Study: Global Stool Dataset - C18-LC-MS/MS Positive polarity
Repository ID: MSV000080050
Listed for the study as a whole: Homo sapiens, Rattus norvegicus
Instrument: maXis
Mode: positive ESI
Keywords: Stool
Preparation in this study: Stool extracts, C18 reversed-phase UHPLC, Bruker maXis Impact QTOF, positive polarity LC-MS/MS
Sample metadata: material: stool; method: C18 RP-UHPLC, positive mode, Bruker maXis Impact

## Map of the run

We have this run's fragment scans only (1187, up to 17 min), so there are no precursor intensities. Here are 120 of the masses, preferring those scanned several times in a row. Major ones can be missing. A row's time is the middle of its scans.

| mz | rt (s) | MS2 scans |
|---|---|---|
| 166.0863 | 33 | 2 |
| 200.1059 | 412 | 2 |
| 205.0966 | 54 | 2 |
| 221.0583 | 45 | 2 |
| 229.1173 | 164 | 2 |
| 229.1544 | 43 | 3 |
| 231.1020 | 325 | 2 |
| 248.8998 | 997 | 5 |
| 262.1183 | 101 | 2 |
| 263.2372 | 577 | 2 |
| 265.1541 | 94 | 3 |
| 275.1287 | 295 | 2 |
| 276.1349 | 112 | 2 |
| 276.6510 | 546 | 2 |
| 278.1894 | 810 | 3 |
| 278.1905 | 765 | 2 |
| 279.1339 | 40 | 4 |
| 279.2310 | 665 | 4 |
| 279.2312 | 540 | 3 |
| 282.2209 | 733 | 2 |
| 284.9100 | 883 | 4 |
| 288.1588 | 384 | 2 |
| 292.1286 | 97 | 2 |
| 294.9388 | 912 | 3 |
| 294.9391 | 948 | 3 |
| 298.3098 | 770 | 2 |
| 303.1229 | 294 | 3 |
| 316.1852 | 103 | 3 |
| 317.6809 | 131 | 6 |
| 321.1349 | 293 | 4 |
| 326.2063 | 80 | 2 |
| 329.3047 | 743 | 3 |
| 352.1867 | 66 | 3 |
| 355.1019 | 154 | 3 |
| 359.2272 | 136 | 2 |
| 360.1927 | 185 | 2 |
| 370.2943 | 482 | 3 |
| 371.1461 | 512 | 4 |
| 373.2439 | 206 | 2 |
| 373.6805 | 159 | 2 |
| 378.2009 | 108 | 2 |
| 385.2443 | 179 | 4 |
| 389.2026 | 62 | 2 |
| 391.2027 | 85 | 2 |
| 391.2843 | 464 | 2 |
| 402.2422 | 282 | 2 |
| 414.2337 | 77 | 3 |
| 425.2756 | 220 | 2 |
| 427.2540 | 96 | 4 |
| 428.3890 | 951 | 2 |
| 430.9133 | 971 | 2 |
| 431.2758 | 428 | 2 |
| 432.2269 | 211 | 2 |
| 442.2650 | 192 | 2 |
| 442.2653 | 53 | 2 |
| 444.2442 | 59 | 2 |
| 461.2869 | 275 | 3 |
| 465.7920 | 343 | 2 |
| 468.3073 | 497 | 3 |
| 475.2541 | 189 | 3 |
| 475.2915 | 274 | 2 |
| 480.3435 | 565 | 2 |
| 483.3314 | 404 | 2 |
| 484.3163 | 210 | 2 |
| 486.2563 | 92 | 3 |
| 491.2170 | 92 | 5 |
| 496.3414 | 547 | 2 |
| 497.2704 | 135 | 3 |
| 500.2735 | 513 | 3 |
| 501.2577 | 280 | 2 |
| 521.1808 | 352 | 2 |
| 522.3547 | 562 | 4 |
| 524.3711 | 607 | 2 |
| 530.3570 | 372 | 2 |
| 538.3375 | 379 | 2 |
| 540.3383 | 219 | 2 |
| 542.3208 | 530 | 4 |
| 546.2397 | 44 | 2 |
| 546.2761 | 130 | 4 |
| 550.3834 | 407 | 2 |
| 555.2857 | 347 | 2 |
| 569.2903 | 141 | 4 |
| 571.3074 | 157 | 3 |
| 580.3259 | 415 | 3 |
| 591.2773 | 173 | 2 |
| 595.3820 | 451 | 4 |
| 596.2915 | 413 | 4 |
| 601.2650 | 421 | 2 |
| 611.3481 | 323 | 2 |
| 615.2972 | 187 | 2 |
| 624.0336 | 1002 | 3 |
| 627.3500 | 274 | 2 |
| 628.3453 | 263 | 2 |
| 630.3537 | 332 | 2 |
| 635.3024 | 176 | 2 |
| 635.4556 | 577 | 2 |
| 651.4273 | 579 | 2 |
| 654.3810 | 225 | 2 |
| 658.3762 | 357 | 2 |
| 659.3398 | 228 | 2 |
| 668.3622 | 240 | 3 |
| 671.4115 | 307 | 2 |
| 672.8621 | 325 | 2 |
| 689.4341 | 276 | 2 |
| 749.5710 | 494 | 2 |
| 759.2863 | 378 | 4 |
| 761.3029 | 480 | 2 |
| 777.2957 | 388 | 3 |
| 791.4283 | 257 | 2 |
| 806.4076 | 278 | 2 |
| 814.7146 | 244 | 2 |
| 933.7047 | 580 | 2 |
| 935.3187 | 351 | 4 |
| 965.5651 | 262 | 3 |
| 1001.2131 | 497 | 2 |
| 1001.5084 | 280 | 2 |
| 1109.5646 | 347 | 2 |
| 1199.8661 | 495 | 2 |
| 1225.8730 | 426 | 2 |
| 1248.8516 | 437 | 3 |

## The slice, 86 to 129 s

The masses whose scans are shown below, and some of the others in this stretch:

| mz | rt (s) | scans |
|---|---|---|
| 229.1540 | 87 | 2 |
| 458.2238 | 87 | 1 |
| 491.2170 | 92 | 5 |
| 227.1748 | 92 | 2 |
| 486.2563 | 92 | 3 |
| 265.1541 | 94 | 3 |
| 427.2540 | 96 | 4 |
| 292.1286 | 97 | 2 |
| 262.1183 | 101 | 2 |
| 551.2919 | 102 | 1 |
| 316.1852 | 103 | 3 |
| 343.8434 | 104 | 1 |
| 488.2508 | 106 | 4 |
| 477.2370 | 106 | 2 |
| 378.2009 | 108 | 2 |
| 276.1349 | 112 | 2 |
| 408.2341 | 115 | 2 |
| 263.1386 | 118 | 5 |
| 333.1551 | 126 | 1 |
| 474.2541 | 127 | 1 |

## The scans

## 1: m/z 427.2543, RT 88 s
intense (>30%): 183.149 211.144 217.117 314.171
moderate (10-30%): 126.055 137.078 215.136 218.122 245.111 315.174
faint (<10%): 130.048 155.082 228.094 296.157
C20H35N4O6+; most likely C20H34N4O6 as [M+H]+. No structure assigned. Confidence 0.93.
Peak formulas, by exact mass:
126.055 = C6H8NO2+
155.082 = C7H11N2O2+
183.149 = C10H19N2O+
211.144 = C11H19N2O2+
217.117 = C9H17N2O4+
245.111 = C10H17N2O5+ (loss of C10H18N2O)
314.171 = C14H24N3O5+ (loss of C6H11NO)
Candidates for C20H34N4O6 [M+H]+, with the chance of each:
CCC(C)C(N)C(=O)N1CCCC1C(=O)N1CCCC1C(=O)NC(C(=O)O)C(C)O (in silico) (0.07)
CC(C)CC(N)C(=O)N1CCCC1C(=O)N1CCCC1C(=O)NC(C(=O)O)C(C)O (in silico) (0.05)
not listed (0.88)

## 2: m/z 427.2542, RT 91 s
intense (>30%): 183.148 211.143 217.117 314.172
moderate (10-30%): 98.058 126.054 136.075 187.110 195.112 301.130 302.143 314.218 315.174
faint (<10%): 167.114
C20H35N4O6+; most likely C20H34N4O6 as [M+H]+. No structure assigned. Confidence 0.93. Likely class: Polypeptides.
Peak formulas, by exact mass:
126.054 = C6H8NO2+
136.075 = C8H10NO+
167.114 = C4H15N4O3+
183.148 = C10H19N2O+
187.110 = C11H13N3+•
195.112 = C10H15N2O2+
211.143 = C11H19N2O2+
217.117 = C9H17N2O4+
301.130 = C17H19NO4+•
Candidates for C20H34N4O6 [M+H]+, with the chance of each:
CCC(C)C(N)C(=O)N1CCCC1C(=O)N1CCCC1C(=O)NC(C(=O)O)C(C)O (in silico) (0.08)
CC(C)CC(N)C(=O)N1CCCC1C(=O)N1CCCC1C(=O)NC(C(=O)O)C(C)O (in silico) (0.05)
not listed (0.87)

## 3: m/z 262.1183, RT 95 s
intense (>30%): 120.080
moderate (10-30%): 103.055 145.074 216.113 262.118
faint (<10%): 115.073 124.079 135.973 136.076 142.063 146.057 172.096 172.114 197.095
C13H16N3O3+; most likely C13H15N3O3 as [M+H]+. No structure assigned. Confidence 0.80.
Peak formulas, by exact mass:
103.055 = C8H7+ (loss of C5H9N3O3)
120.080 = C8H10N+ (loss of C5H6N2O3)
136.076 = C8H10NO+ (loss of C5H6N2O2)
216.113 = C12H14N3O+ (loss of CH2O2)
262.118 = C13H16N3O3+ (precursor)

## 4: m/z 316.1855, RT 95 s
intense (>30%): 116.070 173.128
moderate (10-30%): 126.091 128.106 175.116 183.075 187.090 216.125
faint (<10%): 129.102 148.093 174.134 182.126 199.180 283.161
Best ion formula, uncertain: C14H26N3O5+. Confidence 0.50.
Peak formulas, by exact mass:
116.070 = C5H10NO2+
126.091 = C7H12NO+ (loss of C7H14N2O4)
129.102 = C6H13N2O+ (loss of C8H13NO4)
173.128 = C8H17N2O2+ (loss of C6H9NO3)
183.075 = C8H11N2O3+ (loss of C6H15NO2)
199.180 = C11H23N2O+ (loss of C3H3NO4)
216.125 = C13H16N2O+•
Candidates for C14H25N3O5 [M+H]+, with the chance of each:
Thr-Val-Pro, CC(C)C(NC(=O)C(N)C(C)O)C(=O)N1CCCC1C(=O)O (0.14)
Ser-Leu-Pro, CC(C)CC(NC(=O)C(N)CO)C(=O)N1CCCC1C(=O)O (0.07)
Leu-Ser-Pro, CC(C)CC(N)C(=O)NC(CO)C(=O)N1CCCC1C(=O)O (0.06)
Ser-Ile-Pro, CCC(C)C(NC(=O)C(N)CO)C(=O)N1CCCC1C(=O)O (0.05)
Val-Thr-Pro, CC(C)C(N)C(=O)NC(C(=O)N1CCCC1C(=O)O)C(C)O (0.05)
not listed (0.63)

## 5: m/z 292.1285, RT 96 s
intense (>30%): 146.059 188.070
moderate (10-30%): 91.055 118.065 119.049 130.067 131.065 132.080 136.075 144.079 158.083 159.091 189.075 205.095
Composition C14H18N3O4+; not identified further. Confidence 0.99. Likely class: Carboxylic acids and derivatives.
Peak formulas, by exact mass:
91.055 = C7H7+
118.065 = C8H8N+ (loss of C6H10N2O4)
119.049 = C8H7O+ (loss of C6H11N3O3)
132.080 = C9H10N+ (loss of C5H8N2O4)
136.075 = C8H10NO+ (loss of C6H8N2O3)
146.059 = C9H8NO+ (loss of C5H10N2O3)
158.083 = C10H10N2+•
159.091 = C10H11N2+ (loss of C4H7NO4)
188.070 = C11H10NO2+ (loss of C3H8N2O2)
205.095 = C11H13N2O2+ (loss of C3H5NO2)

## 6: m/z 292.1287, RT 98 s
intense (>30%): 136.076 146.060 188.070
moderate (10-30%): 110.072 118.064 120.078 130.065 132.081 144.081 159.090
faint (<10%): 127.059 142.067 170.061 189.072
Tentatively NC(CO)C(=O)NC(Cc1c[nH]c2ccccc12)C(=O)O or a related isomer (C14H17N3O4, [M+H]+). Confidence 0.63. Likely class: Carboxylic acids and derivatives.
Peak formulas, by exact mass:
118.064 = C8H8N+ (loss of C6H10N2O4)
130.065 = C9H8N+ (loss of C5H10N2O4)
132.081 = C9H10N+ (loss of C5H8N2O4)
136.076 = C8H10NO+ (loss of C6H8N2O3)
144.081 = C10H10N+ (loss of C4H8N2O4)
146.060 = C9H8NO+ (loss of C5H10N2O3)
159.090 = C10H11N2+ (loss of C4H7NO4)
188.070 = C11H10NO2+ (loss of C3H8N2O2)

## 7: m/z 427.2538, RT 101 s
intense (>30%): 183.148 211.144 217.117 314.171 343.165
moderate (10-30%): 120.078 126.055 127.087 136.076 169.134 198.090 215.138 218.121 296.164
C20H35N4O6+; most likely C20H34N4O6 as [M+H]+. No structure assigned. Confidence 0.86. Likely class: Polypeptides. A better scan would help confirm this.
Peak formulas, by exact mass:
126.055 = C6H8NO2+
127.087 = C6H11N2O+
136.076 = C8H10NO+
183.148 = C10H19N2O+
198.090 = C13H12NO+
211.144 = C11H19N2O2+
215.138 = C10H19N2O3+
217.117 = C9H17N2O4+
296.164 = C19H22NO2+
314.171 = C14H24N3O5+ (loss of C6H11NO)
Candidates for C20H34N4O6 [M+H]+, with the chance of each:
CCC(C)C(N)C(=O)N1CCCC1C(=O)N1CCCC1C(=O)NC(C(=O)O)C(C)O (in silico) (0.07)
CC(C)CC(N)C(=O)N1CCCC1C(=O)N1CCCC1C(=O)NC(C(=O)O)C(C)O (in silico) (0.04)
not listed (0.89)

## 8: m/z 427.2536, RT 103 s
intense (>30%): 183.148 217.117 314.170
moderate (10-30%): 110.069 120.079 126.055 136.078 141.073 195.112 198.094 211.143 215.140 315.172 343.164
Best ion formula, uncertain: C20H35N4O6+. Confidence 0.56.
Peak formulas, by exact mass:
120.079 = C8H10N+
126.055 = C6H8NO2+
183.148 = C10H19N2O+
195.112 = C10H15N2O2+
211.143 = C11H19N2O2+
215.140 = C13H17N3+•
217.117 = C9H17N2O4+
314.170 = C14H24N3O5+ (loss of C6H11NO)
Candidates for C20H34N4O6 [M+H]+, with the chance of each:
CC(C)CC(N)C(=O)N1CCCC1C(=O)N1CCCC1C(=O)NC(C(=O)O)C(C)O (in silico) (0.09)
CCC(C)C(N)C(=O)N1CCCC1C(=O)N1CCCC1C(=O)NC(C(=O)O)C(C)O (in silico) (0.03)
not listed (0.88)

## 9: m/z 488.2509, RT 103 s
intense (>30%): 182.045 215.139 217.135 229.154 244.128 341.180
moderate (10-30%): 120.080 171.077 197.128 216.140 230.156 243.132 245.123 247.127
By mass alone: 120.080 C8H10N+.

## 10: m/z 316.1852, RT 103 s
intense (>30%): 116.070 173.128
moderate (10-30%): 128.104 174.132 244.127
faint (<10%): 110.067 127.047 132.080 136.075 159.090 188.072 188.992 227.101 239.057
By mass alone: 132.080 C9H10N+, 116.070 C5H10NO2+.

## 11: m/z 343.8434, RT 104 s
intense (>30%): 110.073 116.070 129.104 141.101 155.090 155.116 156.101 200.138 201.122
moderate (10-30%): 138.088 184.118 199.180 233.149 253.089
By mass alone: 116.070 C5H10NO2+.

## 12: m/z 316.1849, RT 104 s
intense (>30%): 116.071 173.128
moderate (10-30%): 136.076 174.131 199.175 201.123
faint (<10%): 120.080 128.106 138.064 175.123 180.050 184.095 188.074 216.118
By mass alone: 120.080 C8H10N+, 116.071 C5H10NO2+.

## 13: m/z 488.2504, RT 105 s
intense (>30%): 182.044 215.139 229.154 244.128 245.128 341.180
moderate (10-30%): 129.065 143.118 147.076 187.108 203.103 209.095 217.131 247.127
By mass alone: 129.065 C5H9N2O2+.

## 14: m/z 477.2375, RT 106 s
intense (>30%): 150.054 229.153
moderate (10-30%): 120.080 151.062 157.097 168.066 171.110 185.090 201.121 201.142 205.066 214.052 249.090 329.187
C20H37N4O7S+; most likely C20H36N4O7S as [M+H]+. No structure assigned. A better scan would help confirm this. Confidence 0.81.
Peak formulas, by exact mass:
120.080 = C8H10N+
151.062 = C6H7N4O+
157.097 = C7H13N2O2+
168.066 = C8H10NO3+
201.142 = C10H21N2S+
205.066 = C10H11N3S+•
214.052 = C9H12NO3S+
229.153 = C11H21N2O3+

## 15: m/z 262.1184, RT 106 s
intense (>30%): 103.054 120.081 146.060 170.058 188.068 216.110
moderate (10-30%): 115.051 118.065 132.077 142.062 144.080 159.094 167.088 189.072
Tentatively Glycyl-tryptophan, NCC(=O)NC(Cc1c[nH]c2ccccc12)C(=O)O or a related isomer (C13H15N3O3, [M+H]+).

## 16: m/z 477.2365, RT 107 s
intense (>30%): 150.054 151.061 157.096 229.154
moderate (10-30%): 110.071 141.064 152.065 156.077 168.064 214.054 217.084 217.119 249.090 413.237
C20H37N4O7S+; most likely C20H36N4O7S as [M+H]+. No structure assigned. Confidence 0.81.
Peak formulas, by exact mass:
110.071 = C5H8N3+
141.064 = C6H9N2O2+
150.054 = C8H8NO2+
151.061 = C6H7N4O+
157.096 = C7H13N2O2+
168.064 = C8H10NO3+
217.119 = C9H17N2O4+
229.154 = C11H21N2O3+
413.237 = C19H33N4O6+ (loss of CH4OS)

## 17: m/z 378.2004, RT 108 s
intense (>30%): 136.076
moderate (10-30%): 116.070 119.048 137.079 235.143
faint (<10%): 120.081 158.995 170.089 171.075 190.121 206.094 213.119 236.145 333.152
Tentatively Tyr-Val-Pro, CC(C)C(NC(=O)C(N)Cc1ccc(O)cc1)C(=O)N1CCCC1C(=O)O or a related isomer (C19H27N3O5, [M+H]+). Confidence 0.50.
Peak formulas, by exact mass:
116.070 = C5H10NO2+
119.048 = C8H7O+
120.081 = C8H10N+
136.076 = C8H10NO+
171.075 = C7H11N2O3+
190.121 = C12H16NO+ (loss of C7H12N2O4)
235.143 = C13H19N2O2+ (loss of C6H9NO3)

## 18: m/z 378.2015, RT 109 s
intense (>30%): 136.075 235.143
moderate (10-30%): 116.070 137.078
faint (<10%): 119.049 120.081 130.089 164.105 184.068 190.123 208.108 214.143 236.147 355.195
[M+H]+ of C19H27N3O5; probably Tyr-Val-Pro, CC(C)C(NC(=O)C(N)Cc1ccc(O)cc1)C(=O)N1CCCC1C(=O)O or a near isomer. Confidence 0.74.
Peak formulas, by exact mass:
116.070 = C5H10NO2+
119.049 = C8H7O+
120.081 = C8H10N+
136.075 = C8H10NO+
190.123 = C12H16NO+ (loss of C7H12N2O4)
208.108 = C10H14N3O2+ (loss of C9H14O3)
214.143 = C11H20NO3+ (loss of C8H8N2O2)
235.143 = C13H19N2O2+ (loss of C6H9NO3)

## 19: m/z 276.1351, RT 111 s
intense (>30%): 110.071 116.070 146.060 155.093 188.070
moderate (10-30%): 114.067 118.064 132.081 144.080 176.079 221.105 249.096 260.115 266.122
Best ion formula, uncertain: C14H18N3O3+. Confidence 0.53.
Peak formulas, by exact mass:
110.071 = C5H8N3+ (loss of C9H10O3)
116.070 = C5H10NO2+ (loss of C9H8N2O)
118.064 = C8H8N+ (loss of C6H10N2O3)
132.081 = C9H10N+ (loss of C5H8N2O3)
144.080 = C10H10N+ (loss of C4H8N2O3)
146.060 = C9H8NO+ (loss of C5H10N2O2)
188.070 = C11H10NO2+ (loss of C3H8N2O)
221.105 = C12H15NO3+•
260.115 = C14H16N2O3+•
Candidates for C14H17N3O3 [M+H]+, with the chance of each:
Alanyl-tryptophan, CC(N)C(=O)NC(Cc1c[nH]c2ccccc12)C(=O)O (0.31)
not listed (0.69)

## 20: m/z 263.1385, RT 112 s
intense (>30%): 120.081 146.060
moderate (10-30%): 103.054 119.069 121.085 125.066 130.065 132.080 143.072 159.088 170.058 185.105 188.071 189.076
Tentatively CC(CO)NC(Cc1c[nH]c2ccccc12)C(=O)O or a related isomer (C14H18N2O3, [M+H]+). Confidence 0.60.
Peak formulas, by exact mass:
103.054 = C8H7+ (loss of C6H12N2O3)
120.081 = C8H10N+ (loss of C6H9NO3)
130.065 = C9H8N+ (loss of C5H11NO3)
132.080 = C9H10N+ (loss of C5H9NO3)
143.072 = C10H9N+•
146.060 = C9H8NO+ (loss of C5H11NO2)
188.071 = C11H10NO2+ (loss of C3H9NO)
Candidates for C14H18N2O3 [M+H]+, with the chance of each:
CC(CO)NC(Cc1c[nH]c2ccccc12)C(=O)O (0.10)
Prolylyphenylalanine, O=C(O)C(Cc1ccccc1)NC(=O)C1CCCN1 (0.06)
2-(2-hydroxypropylamino)-3-(1H-indol-3-yl)propanoic acid, CC(O)CNC(Cc1c[nH]c2ccccc12)C(=O)O (0.04)
not listed (0.80)

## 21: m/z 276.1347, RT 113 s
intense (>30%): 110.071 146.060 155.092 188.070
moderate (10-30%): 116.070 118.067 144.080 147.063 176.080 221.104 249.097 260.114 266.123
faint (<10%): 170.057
Best ion formula, uncertain: C14H18N3O3+. Confidence 0.53.
Peak formulas, by exact mass:
110.071 = C5H8N3+ (loss of C9H10O3)
116.070 = C5H10NO2+ (loss of C9H8N2O)
144.080 = C10H10N+ (loss of C4H8N2O3)
146.060 = C9H8NO+ (loss of C5H10N2O2)
188.070 = C11H10NO2+ (loss of C3H8N2O)
221.104 = C12H15NO3+•
260.114 = C14H16N2O3+•
Candidates for C14H17N3O3 [M+H]+, with the chance of each:
Alanyl-tryptophan, CC(N)C(=O)NC(Cc1c[nH]c2ccccc12)C(=O)O (0.31)
not listed (0.69)

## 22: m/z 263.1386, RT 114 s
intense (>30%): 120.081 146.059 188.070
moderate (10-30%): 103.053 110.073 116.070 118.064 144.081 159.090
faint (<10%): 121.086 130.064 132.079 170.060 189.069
C14H19N2O3+; most likely C14H18N2O3 as [M+H]+. No structure assigned. A better scan would help confirm this. Confidence 0.79.
Peak formulas, by exact mass:
103.053 = C8H7+ (loss of C6H12N2O3)
116.070 = C5H10NO2+ (loss of C9H9NO)
120.081 = C8H10N+ (loss of C6H9NO3)
130.064 = C9H8N+ (loss of C5H11NO3)
144.081 = C10H10N+ (loss of C4H9NO3)
146.059 = C9H8NO+ (loss of C5H11NO2)
159.090 = C10H11N2+ (loss of C4H8O3)
170.060 = C11H8NO+
188.070 = C11H10NO2+ (loss of C3H9NO)

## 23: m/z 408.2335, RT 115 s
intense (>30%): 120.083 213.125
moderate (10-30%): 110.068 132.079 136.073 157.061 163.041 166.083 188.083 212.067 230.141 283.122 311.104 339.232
No confident match or formula.

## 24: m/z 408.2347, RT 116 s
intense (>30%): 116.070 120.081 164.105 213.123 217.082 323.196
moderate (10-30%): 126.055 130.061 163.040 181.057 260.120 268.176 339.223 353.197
By mass alone: 126.055 C6H8NO2+, 120.081 C8H10N+, 116.070 C5H10NO2+.

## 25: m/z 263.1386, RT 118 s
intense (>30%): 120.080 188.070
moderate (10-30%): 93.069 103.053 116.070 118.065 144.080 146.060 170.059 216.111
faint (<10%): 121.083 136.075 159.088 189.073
Best ion formula, uncertain: C14H19N2O3+. Confidence 0.54. Likely class: Carboxylic acids and derivatives.
Peak formulas, by exact mass:
93.069 = C7H9+ (loss of C7H10N2O3)
103.053 = C8H7+ (loss of C6H12N2O3)
116.070 = C5H10NO2+ (loss of C9H9NO)
118.065 = C8H8N+ (loss of C6H11NO3)
120.080 = C8H10N+ (loss of C6H9NO3)
136.075 = C8H10NO+ (loss of C6H9NO2)
144.080 = C10H10N+ (loss of C4H9NO3)
146.060 = C9H8NO+ (loss of C5H11NO2)
170.059 = C11H8NO+
188.070 = C11H10NO2+ (loss of C3H9NO)

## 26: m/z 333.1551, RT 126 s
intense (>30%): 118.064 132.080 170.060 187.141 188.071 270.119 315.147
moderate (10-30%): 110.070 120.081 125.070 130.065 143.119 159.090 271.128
By mass alone: 130.065 C9H8N+, 120.081 C8H10N+, 118.064 C8H8N+, 110.070 C5H8N3+.

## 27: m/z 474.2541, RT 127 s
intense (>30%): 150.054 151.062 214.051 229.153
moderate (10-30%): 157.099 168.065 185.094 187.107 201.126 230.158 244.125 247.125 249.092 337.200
Best ion formula, uncertain: C20H36N5O8+. A better scan would help confirm this. Confidence 0.55.
Peak formulas, by exact mass:
150.054 = C8H8NO2+
151.062 = C8H9NO2+•
168.065 = C8H10NO3+
185.094 = C11H11N3+•
187.107 = C8H15N2O3+
229.153 = C11H21N2O3+
244.125 = C5H18N5O6+

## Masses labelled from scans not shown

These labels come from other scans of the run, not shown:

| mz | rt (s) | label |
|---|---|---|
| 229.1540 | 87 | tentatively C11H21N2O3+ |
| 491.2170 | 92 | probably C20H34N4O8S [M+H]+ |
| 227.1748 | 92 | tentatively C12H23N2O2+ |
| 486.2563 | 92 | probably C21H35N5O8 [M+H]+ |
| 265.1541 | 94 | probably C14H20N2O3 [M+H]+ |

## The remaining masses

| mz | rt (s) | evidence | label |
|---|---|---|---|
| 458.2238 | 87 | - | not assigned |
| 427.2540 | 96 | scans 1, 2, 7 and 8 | probably C20H34N4O6 [M+H]+ |
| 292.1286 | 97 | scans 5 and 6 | tentatively NC(CO)C(=O)NC(Cc1c[nH]c2ccccc12)C(=O)O or an isomer, C14H17N3O4 [M+H]+ |
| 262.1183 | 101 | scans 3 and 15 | tentatively Glycyl-tryptophan or an isomer, C13H15N3O3 [M+H]+ |
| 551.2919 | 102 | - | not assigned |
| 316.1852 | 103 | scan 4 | tentatively C14H26N3O5+ |
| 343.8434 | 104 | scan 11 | not assigned |
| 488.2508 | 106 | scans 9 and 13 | not assigned |
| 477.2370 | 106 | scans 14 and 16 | probably C20H36N4O7S [M+H]+ |
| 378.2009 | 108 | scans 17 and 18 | likely Tyr-Val-Pro or an isomer, C19H27N3O5 [M+H]+ |
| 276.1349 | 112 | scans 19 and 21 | tentatively C14H18N3O3+ |
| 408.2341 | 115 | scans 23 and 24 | not assigned |
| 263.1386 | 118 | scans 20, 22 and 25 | tentatively CC(CO)NC(Cc1c[nH]c2ccccc12)C(=O)O or an isomer, C14H18N2O3 [M+H]+ |
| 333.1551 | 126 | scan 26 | not assigned |
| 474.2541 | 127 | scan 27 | tentatively C20H36N5O8+ |